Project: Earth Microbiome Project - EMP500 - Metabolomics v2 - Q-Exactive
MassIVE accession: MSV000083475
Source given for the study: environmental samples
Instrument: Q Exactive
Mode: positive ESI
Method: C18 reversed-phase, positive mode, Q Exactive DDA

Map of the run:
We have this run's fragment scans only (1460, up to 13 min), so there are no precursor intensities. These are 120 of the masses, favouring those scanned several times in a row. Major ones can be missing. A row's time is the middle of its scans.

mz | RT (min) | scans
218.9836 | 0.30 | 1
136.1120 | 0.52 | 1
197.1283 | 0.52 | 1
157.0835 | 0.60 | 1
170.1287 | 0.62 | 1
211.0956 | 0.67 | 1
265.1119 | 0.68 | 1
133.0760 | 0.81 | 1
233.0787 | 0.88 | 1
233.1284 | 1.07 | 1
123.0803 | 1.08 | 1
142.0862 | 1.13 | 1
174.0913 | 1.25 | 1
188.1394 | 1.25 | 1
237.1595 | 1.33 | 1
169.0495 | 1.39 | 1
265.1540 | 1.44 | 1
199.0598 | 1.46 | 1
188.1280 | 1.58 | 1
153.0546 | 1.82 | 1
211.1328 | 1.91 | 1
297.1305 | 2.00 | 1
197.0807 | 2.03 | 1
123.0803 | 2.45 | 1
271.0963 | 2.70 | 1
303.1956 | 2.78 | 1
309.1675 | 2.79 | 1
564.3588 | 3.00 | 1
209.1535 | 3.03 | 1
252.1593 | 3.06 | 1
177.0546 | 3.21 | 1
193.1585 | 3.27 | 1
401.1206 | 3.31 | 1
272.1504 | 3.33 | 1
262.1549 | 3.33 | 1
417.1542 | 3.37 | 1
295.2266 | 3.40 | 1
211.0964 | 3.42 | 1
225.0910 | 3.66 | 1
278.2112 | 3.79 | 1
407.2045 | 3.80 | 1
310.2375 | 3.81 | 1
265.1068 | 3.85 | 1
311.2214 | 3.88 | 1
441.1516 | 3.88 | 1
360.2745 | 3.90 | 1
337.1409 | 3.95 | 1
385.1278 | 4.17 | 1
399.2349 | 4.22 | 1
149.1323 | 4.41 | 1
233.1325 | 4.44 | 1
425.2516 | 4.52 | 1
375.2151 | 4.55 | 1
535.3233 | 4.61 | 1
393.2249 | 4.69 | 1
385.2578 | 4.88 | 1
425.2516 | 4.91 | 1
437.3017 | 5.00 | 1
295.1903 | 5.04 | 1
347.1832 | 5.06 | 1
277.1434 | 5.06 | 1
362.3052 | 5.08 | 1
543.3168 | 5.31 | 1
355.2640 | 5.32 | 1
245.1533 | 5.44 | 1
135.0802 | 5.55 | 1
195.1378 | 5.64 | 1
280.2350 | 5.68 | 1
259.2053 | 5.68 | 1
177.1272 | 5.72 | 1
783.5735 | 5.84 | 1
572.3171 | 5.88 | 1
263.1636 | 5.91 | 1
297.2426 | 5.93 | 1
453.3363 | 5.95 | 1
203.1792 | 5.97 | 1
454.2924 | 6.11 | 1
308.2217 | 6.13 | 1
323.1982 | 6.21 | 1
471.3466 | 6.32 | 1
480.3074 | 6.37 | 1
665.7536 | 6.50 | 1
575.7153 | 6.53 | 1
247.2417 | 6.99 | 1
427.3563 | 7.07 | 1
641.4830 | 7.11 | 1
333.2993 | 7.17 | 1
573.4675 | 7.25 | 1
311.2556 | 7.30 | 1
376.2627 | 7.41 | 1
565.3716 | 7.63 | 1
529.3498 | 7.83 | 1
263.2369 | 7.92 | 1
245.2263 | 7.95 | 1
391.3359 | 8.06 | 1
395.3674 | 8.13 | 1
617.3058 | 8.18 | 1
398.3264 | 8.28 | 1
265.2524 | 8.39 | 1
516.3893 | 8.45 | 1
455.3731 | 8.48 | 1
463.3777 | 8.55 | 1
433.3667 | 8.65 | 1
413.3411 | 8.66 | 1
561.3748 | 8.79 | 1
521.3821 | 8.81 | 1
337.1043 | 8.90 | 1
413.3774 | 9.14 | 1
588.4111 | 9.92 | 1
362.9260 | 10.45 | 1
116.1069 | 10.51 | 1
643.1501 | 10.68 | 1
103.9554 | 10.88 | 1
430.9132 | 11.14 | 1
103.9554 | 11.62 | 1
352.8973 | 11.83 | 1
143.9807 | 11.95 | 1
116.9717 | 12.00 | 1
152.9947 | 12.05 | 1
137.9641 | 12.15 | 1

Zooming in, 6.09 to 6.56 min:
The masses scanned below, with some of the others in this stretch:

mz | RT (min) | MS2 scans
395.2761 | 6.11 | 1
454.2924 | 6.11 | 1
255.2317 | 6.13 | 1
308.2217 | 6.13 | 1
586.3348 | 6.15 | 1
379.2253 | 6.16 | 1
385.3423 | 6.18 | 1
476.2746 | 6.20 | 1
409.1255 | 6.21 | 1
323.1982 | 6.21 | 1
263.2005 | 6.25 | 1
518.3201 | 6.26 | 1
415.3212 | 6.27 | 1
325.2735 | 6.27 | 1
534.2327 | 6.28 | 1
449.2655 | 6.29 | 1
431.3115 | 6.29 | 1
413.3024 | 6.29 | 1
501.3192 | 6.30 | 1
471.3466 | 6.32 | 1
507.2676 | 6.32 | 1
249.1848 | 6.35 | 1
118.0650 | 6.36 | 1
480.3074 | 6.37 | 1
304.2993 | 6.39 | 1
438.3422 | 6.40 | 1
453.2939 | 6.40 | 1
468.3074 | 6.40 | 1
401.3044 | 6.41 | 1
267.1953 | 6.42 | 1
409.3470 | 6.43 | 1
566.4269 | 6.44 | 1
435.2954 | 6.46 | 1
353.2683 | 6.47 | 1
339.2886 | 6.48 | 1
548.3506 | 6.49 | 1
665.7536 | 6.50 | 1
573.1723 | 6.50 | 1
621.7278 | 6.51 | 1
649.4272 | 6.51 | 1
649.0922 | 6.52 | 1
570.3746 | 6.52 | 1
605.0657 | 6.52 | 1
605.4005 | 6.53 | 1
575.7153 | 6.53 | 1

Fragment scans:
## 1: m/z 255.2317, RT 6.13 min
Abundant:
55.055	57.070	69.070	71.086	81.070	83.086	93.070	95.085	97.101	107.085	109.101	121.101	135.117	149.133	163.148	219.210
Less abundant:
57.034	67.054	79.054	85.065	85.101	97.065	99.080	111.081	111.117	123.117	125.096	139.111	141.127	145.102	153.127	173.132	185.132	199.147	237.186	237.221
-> Composition C16H31O2+; not identified further. Likely class: Fatty Acyls.
Peaks:
55.055 C4H7+
57.034 C3H5O+
57.070 C4H9+
67.054 C5H7+
69.070 C5H9+
71.086 C5H11+
79.054 C6H7+
81.070 C6H9+
83.086 C6H11+
85.065 C5H9O+
85.101 C6H13+
93.070 C7H9+
95.085 C7H11+
97.065 C6H9O+
97.101 C7H13+
99.080 C6H11O+
107.085 C8H11+
109.101 C8H13+
111.081 C7H11O+
111.117 C8H15+
121.101 C9H13+
123.117 C9H15+
125.096 C8H13O+
135.117 C10H15+
139.111 C9H15O+
141.127 C9H17O+
153.127 C10H17O+
219.210 C16H27+ loss of 2 H2O
237.221 C16H29O+ loss of H2O

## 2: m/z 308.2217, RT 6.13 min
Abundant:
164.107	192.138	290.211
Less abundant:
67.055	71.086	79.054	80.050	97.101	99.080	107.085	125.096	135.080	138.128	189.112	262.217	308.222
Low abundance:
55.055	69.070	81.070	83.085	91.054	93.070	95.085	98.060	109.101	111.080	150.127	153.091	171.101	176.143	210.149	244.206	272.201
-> C18H30NO3+; most likely C18H29NO3 as [M+H]+. No structure assigned.
Peaks:
55.055 C4H7+
67.055 C5H7+
71.086 C5H11+
79.054 C6H7+
80.050 C5H6N+
81.070 C6H9+
97.101 C7H13+
99.080 C6H11O+
107.085 C8H11+
125.096 C8H13O+
135.080 C9H11O+
138.128 C9H16N+
164.107 C10H14NO+
192.138 C12H18NO+
262.217 C17H28NO+ loss of CH2O2
290.211 C18H28NO2+ loss of H2O
308.222 C18H30NO3+ (precursor)

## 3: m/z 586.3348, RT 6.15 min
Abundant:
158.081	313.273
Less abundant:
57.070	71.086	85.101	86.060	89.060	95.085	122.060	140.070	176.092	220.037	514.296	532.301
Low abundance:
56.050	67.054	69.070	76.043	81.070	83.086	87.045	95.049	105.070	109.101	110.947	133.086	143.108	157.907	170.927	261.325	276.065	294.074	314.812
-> C26H53NO11P+; most likely C26H52NO11P as [M+H]+. No structure assigned.
Peaks:
57.070 C4H9+
71.086 C5H11+
81.070 C6H9+
85.101 C6H13+
86.060 C4H8NO+
89.060 C4H9O2+
95.085 C7H11+
122.060 C7H8NO+
140.070 C7H10NO2+
158.081 C7H12NO3+
176.092 C7H14NO4+
220.037 C7H11NO5P+
313.273 C19H37O3+

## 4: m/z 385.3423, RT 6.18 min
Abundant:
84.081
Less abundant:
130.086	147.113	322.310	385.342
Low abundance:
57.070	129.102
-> C22H45N2O3+; most likely C22H44N2O3 as [M+H]+. No structure assigned. Likely class: Carboxylic acids and derivatives.
Peaks:
84.081 C5H10N+
130.086 C6H12NO2+
147.113 C6H15N2O2+
322.310 C21H40NO+ loss of CH5NO2
385.342 C22H45N2O3+ (precursor)
Chance of each structure for C22H44N2O3 [M+H]+:
2-amino-6-(hexadecanoylamino)hexanoic acid, CCCCCCCCCCCCCCCC(=O)NCCCCC(N)C(=O)O, p=0.18
Lys-C16:0, CCCCCCCCCCCCCCCC(=O)NC(CCCCN)C(=O)O, p=0.12
none of these, p=0.70

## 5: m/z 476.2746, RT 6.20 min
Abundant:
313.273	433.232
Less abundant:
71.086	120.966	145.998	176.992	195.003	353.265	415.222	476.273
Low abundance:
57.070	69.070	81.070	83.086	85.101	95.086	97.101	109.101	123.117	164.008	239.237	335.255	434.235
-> Lipid LPE 16:0 (C21H44NO7P, [M+Na]+), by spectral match. Compound class: lysophosphatidylethanolamine.
Peaks:
57.070 C4H9+
69.070 C5H9+
71.086 C5H11+
81.070 C6H9+
83.086 C6H11+
85.101 C6H13+
95.086 C7H11+
97.101 C7H13+
109.101 C8H13+
123.117 C9H15+
145.998 C2H6NNaO3P+
164.008 C2H8NNaO4P+
176.992 C3H7NaO5P+
195.003 C3H9NaO6P+
313.273 C19H37O3+
353.265 C19H38NaO4+
415.222 C19H37NaO6P+ loss of C2H7NO
433.232 C19H39NaO7P+ loss of C2H5N
476.273 C21H44NNaO7P+ (precursor)

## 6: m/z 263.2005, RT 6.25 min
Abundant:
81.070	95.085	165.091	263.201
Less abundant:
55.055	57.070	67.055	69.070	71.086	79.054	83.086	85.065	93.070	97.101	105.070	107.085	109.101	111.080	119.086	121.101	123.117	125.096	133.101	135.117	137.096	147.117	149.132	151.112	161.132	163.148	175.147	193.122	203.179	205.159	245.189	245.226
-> Composition C17H27O2+; not identified further.
Peaks:
55.055 C4H7+
57.070 C4H9+
67.055 C5H7+
69.070 C5H9+
71.086 C5H11+
79.054 C6H7+
81.070 C6H9+
83.086 C6H11+
85.065 C5H9O+
93.070 C7H9+
95.085 C7H11+
97.101 C7H13+
105.070 C8H9+
107.085 C8H11+
109.101 C8H13+
111.080 C7H11O+
119.086 C9H11+
121.101 C9H13+
123.117 C9H15+
125.096 C8H13O+
133.101 C10H13+
135.117 C10H15+
137.096 C9H13O+
147.117 C11H15+
149.132 C11H17+
151.112 C10H15O+
161.132 C12H17+
163.148 C12H19+
165.091 C10H13O2+ loss of C7H14
175.147 C13H19+ loss of C4H8O2
193.122 C12H17O2+ loss of C5H10
203.179 C15H23+ loss of C2H4O2
205.159 C14H21O+ loss of C3H6O
245.189 C17H25O+ loss of H2O
263.201 C17H27O2+ (precursor)

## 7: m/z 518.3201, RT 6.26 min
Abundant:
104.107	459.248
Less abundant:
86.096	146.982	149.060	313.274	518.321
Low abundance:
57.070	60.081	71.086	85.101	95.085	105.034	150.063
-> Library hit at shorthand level: LPC 16:0 | C24H50NO7P | [M+Na]+. Compound class: lysophosphatidylcholine.
Peaks:
85.101 C6H13+
86.096 C5H12N+
95.085 C7H11+
104.107 C5H14NO+
146.982 C2H5NaO4P+
313.274 C19H37O3+
459.248 C21H41NaO7P+ loss of C3H9N
518.321 C24H50NNaO7P+ (precursor)

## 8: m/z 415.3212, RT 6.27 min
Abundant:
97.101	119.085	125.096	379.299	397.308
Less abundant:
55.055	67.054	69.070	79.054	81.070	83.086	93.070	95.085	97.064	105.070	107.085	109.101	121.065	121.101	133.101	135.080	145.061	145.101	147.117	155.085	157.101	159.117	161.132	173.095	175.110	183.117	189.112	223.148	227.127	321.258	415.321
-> Tentative composition C27H43O3+.
Peaks:
55.055 C4H7+
67.054 C5H7+
69.070 C5H9+
79.054 C6H7+
81.070 C6H9+
83.086 C6H11+
93.070 C7H9+
95.085 C7H11+
97.064 C6H9O+
97.101 C7H13+
105.070 C8H9+
107.085 C8H11+
109.101 C8H13+
119.085 C9H11+
121.065 C8H9O+
121.101 C9H13+
125.096 C8H13O+
133.101 C10H13+
135.080 C9H11O+
145.101 C11H13+
147.117 C11H15+
155.085 C12H11+
157.101 C12H13+
159.117 C12H15+
161.132 C12H17+
173.095 C12H13O+
183.117 C14H15+
223.148 C17H19+
321.258 C24H33+
379.299 C27H39O+ loss of 2 H2O
415.321 C27H43O3+ (precursor)
Chance of each structure for C27H42O3 [M+H]+:
25-hydroxy-24-oxocalciol, C=C1CCC(O)CC1=CC=C1CCCC2(C)C1CCC2C(C)CCC(=O)C(C)(C)O, p=0.15
3beta,6alpha-dihydroxy-5alpha-cholesta-9(11),24-dien-23-one, CC(C)=CC(=O)CC(C)C1CCC2C3CC(O)C4CC(O)CCC4(C)C3=CCC12C, p=0.07
none of these, p=0.78

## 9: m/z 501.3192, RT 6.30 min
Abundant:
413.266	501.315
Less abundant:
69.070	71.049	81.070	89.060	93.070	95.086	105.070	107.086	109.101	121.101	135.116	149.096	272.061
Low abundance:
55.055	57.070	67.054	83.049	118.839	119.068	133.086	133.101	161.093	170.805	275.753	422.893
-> Fragments with one fitting formula: 149.096 C10H13O+, 135.116 C10H15+, 133.101 C10H13+, 133.086 C6H13O3+, 121.101 C9H13+, 109.101 C8H13+, 107.086 C8H11+, 105.070 C8H9+, 95.086 C7H11+, 93.070 C7H9+, 89.060 C4H9O2+, 83.049 C5H7O+, 81.070 C6H9+, 71.049 C4H7O+, 69.070 C5H9+, 67.054 C5H7+, 55.055 C4H7+. No formula scored well. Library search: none.

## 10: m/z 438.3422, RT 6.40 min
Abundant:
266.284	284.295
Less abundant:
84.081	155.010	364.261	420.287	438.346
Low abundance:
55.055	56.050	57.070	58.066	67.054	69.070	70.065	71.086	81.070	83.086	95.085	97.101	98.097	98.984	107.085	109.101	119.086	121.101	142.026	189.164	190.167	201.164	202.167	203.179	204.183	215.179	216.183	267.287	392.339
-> Tentative composition C22H48NO7+. The call may need more than this one scan.

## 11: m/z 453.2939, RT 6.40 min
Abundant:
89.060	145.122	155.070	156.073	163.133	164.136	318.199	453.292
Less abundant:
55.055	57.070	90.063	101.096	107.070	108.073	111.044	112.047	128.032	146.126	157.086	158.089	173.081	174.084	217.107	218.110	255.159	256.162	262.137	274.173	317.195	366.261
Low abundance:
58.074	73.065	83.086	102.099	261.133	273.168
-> C22H42N2NaO6+; most likely C22H42N2O6 as [M+Na]+. No structure assigned. This scan alone may not settle the call.
Peaks:
55.055 C4H7+
57.070 C4H9+
73.065 C4H9O+
83.086 C6H11+
101.096 C6H13O+
107.070 C4H11O3+
111.044 C6H7O2+
128.032 C3H7NNaO3+
145.122 C8H17O2+
155.070 C8H11O3+
157.086 C8H13O3+
163.133 C8H19O3+
173.081 C8H13O4+
217.107 C10H17O5+
255.159 C14H23O4+
261.133 C12H21O6+
273.168 C12H26NaO5+
317.195 C16H29O6+
366.261 C19H37NNaO4+ loss of C3H5NO2
453.292 C22H42N2NaO6+ (precursor)
Chance of each structure for C22H42N2O6 [M+Na]+:
N-3-hydroxy-13-methyl-hexadecanoyl glycyl-serine, CC(C)CCCCCCCCCCCC(O)CC(=O)NCC(=O)NC(CO)C(=O)O, p=0.07
CCCCCCCCCCCCCCCC(=O)NC(CO)C(=O)NC(CO)C(=O)O (in silico), p=0.03
none of these, p=0.90

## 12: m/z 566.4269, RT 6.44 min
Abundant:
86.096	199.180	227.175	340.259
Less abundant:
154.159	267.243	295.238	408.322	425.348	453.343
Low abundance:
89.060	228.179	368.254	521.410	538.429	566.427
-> C30H56N5O5+; most likely C30H55N5O5 as [M+H]+. No structure assigned. Likely class: Carboxylic acids and derivatives.
Peaks:
86.096 C5H12N+
154.159 C10H20N+
199.180 C11H23N2O+
227.175 C12H23N2O2+
267.243 C16H31N2O+
295.238 C17H31N2O2+
340.259 C18H34N3O3+
408.322 C23H42N3O3+
425.348 C23H45N4O3+
453.343 C24H45N4O4+
566.427 C30H56N5O5+ (precursor)
Chance of each structure for C30H55N5O5 [M+H]+:
CC(C)CC1NC(=O)C(CC(C)C)NC(=O)C(CC(C)C)NC(=O)C(CC(C)C)NC(=O)C(CC(C)C)NC1=O, p=0.19
Viscumamide, CCC(C)C1NC(=O)C(CC(C)C)NC(=O)C(C(C)CC)NC(=O)C(CC(C)C)NC(=O)C(CC(C)C)NC1=O, p=0.13
Clavatustide C, CCC(C)C1NC(=O)C(CC(C)C)NC(=O)C(CC(C)C)NC(=O)C(CC(C)C)NC(=O)C(C(C)CC)NC1=O, p=0.07
Cyclo-(L-Ile-Leu-Leu-Leu-Leu), CCC(C)C1NC(=O)C(CC(C)C)NC(=O)C(CC(C)C)NC(=O)C(CC(C)C)NC(=O)C(CC(C)C)NC1=O, p=0.07
none of these, p=0.54

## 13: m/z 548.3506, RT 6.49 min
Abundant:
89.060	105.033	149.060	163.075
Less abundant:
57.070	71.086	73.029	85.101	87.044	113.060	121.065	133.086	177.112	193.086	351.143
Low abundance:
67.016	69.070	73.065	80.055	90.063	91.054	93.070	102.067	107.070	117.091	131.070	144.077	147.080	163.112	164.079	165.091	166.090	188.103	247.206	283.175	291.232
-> Fragments with one fitting formula: 133.086 C6H13O3+, 121.065 C8H9O+, 113.060 C6H9O2+, 89.060 C4H9O2+, 87.044 C4H7O2+, 85.101 C6H13+, 73.029 C3H5O2+, 71.086 C5H11+. No formula scored well. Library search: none.

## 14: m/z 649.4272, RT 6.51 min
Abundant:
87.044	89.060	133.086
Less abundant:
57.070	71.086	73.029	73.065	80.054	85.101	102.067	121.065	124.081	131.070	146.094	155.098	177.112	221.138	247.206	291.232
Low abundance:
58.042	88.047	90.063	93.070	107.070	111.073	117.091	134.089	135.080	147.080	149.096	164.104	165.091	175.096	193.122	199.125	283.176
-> Fragments with one fitting formula: 133.086 C6H13O3+, 131.070 C6H11O3+, 121.065 C8H9O+, 89.060 C4H9O2+, 87.044 C4H7O2+, 85.101 C6H13+, 73.065 C4H9O+, 73.029 C3H5O2+, 71.086 C5H11+, 57.070 C4H9+. Formula candidates: C32H61N2O11+, score 0.19; C35H62NaO9+, score 0.11. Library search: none.

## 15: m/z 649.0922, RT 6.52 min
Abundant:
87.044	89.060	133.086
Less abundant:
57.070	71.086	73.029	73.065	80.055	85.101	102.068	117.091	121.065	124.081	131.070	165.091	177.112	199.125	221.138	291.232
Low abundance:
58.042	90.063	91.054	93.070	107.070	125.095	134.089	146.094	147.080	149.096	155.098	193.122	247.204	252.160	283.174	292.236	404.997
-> Fragments with one fitting formula: 133.086 C6H13O3+, 131.070 C6H11O3+, 121.065 C8H9O+, 117.091 C6H13O2+, 89.060 C4H9O2+, 87.044 C4H7O2+, 85.101 C6H13+, 73.065 C4H9O+, 73.029 C3H5O2+, 71.086 C5H11+. Formula candidates: C21H31O19P2+, score 0.22. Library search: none.

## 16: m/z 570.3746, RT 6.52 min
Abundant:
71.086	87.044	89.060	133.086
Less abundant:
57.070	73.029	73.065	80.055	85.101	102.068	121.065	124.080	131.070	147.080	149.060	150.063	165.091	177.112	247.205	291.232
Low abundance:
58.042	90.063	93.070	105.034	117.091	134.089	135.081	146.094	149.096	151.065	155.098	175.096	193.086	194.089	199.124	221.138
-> Formula candidates: C29H52N3O8+, score 0.71; C27H57NO9P+, score 0.08. If right, neutral C29H51N3O8, [M+H]+. Under C29H52N3O8+: peaks explained: 291.232 C19H31O2+, 247.205 C17H27O+, 165.091 C10H13O2+, 149.060 C9H9O2+, 147.080 C10H11O+, 131.070 C6H11O3+, 121.065 C8H9O+, 117.091 C6H13O2+, 93.070 C7H9+, 87.044 C4H7O2+, 85.101 C6H13+, 73.065 C4H9O+, 73.029 C3H5O2+, 71.086 C5H11+, 57.070 C4H9+. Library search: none.

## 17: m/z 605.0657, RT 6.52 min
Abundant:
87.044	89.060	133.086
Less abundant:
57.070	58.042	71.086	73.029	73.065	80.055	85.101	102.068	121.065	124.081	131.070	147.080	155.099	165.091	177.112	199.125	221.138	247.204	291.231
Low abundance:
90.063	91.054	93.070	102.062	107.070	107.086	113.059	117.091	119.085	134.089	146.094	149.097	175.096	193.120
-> Fragments with one fitting formula: 165.091 C10H13O2+, 133.086 C6H13O3+, 131.070 C6H11O3+, 121.065 C8H9O+, 89.060 C4H9O2+, 87.044 C4H7O2+, 85.101 C6H13+, 73.065 C4H9O+, 73.029 C3H5O2+, 71.086 C5H11+. No formula scored well. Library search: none.

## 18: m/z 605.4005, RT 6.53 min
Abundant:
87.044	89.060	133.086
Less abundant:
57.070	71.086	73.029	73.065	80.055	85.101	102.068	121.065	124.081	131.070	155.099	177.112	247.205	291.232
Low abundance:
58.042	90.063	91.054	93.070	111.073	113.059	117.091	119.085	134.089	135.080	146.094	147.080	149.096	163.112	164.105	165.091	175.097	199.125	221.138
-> Fragments with one fitting formula: 133.086 C6H13O3+, 131.070 C6H11O3+, 121.065 C8H9O+, 89.060 C4H9O2+, 87.044 C4H7O2+, 85.101 C6H13+, 73.065 C4H9O+, 73.029 C3H5O2+, 71.086 C5H11+, 57.070 C4H9+. Formula candidates: C30H57N2O10+, score 0.50. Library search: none.

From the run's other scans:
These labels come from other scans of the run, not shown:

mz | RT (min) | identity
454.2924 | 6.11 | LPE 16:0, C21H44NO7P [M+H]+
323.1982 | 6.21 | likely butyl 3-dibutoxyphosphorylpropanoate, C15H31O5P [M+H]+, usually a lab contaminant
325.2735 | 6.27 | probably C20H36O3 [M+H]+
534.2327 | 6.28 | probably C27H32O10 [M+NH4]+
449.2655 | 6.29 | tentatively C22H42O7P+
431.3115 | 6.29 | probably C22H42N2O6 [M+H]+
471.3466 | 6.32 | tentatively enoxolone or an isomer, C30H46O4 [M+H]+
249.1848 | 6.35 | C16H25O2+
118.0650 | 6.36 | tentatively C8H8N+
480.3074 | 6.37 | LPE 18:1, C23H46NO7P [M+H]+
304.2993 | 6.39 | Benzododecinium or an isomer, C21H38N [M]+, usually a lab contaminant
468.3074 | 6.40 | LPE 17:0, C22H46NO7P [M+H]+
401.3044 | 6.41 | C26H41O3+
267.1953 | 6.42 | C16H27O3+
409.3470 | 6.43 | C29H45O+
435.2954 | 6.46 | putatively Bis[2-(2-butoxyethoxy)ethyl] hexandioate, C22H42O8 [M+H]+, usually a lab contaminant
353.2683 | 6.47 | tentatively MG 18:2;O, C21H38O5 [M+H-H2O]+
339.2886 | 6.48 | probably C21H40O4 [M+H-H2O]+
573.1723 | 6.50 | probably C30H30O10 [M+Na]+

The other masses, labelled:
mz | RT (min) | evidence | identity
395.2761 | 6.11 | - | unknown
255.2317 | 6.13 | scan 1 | C16H31O2+
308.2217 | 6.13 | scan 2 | probably C18H29NO3 [M+H]+
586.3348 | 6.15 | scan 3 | probably C26H52NO11P [M+H]+
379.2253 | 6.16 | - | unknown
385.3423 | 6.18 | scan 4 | probably C22H44N2O3 [M+H]+
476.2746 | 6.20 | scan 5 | putatively LPE 16:0, C21H44NO7P [M+Na]+
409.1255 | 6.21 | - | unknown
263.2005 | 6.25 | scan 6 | C17H27O2+
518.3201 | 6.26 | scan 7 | putatively LPC 16:0, C24H50NO7P [M+Na]+
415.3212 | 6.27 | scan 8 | tentatively C27H43O3+
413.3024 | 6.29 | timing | probably [M+H-H2O]+ of the molecule that gives 431.3115 (C22H42N2O6)
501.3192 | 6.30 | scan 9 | unknown
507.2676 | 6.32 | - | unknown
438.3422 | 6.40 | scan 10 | tentatively C22H48NO7+
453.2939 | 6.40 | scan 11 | probably C22H42N2O6 [M+Na]+
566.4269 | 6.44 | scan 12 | probably C30H55N5O5 [M+H]+
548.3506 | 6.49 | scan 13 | unknown
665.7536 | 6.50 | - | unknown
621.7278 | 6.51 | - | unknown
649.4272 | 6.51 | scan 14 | unknown
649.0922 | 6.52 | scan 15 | unknown
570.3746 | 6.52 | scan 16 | unknown
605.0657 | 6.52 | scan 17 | unknown
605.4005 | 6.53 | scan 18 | unknown
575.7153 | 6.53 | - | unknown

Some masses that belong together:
- At 6.29 min, 2 masses probably come from one molecule, C22H42N2O6: 431.3115 [M+H]+ and 413.3024 [M+H-H2O]+.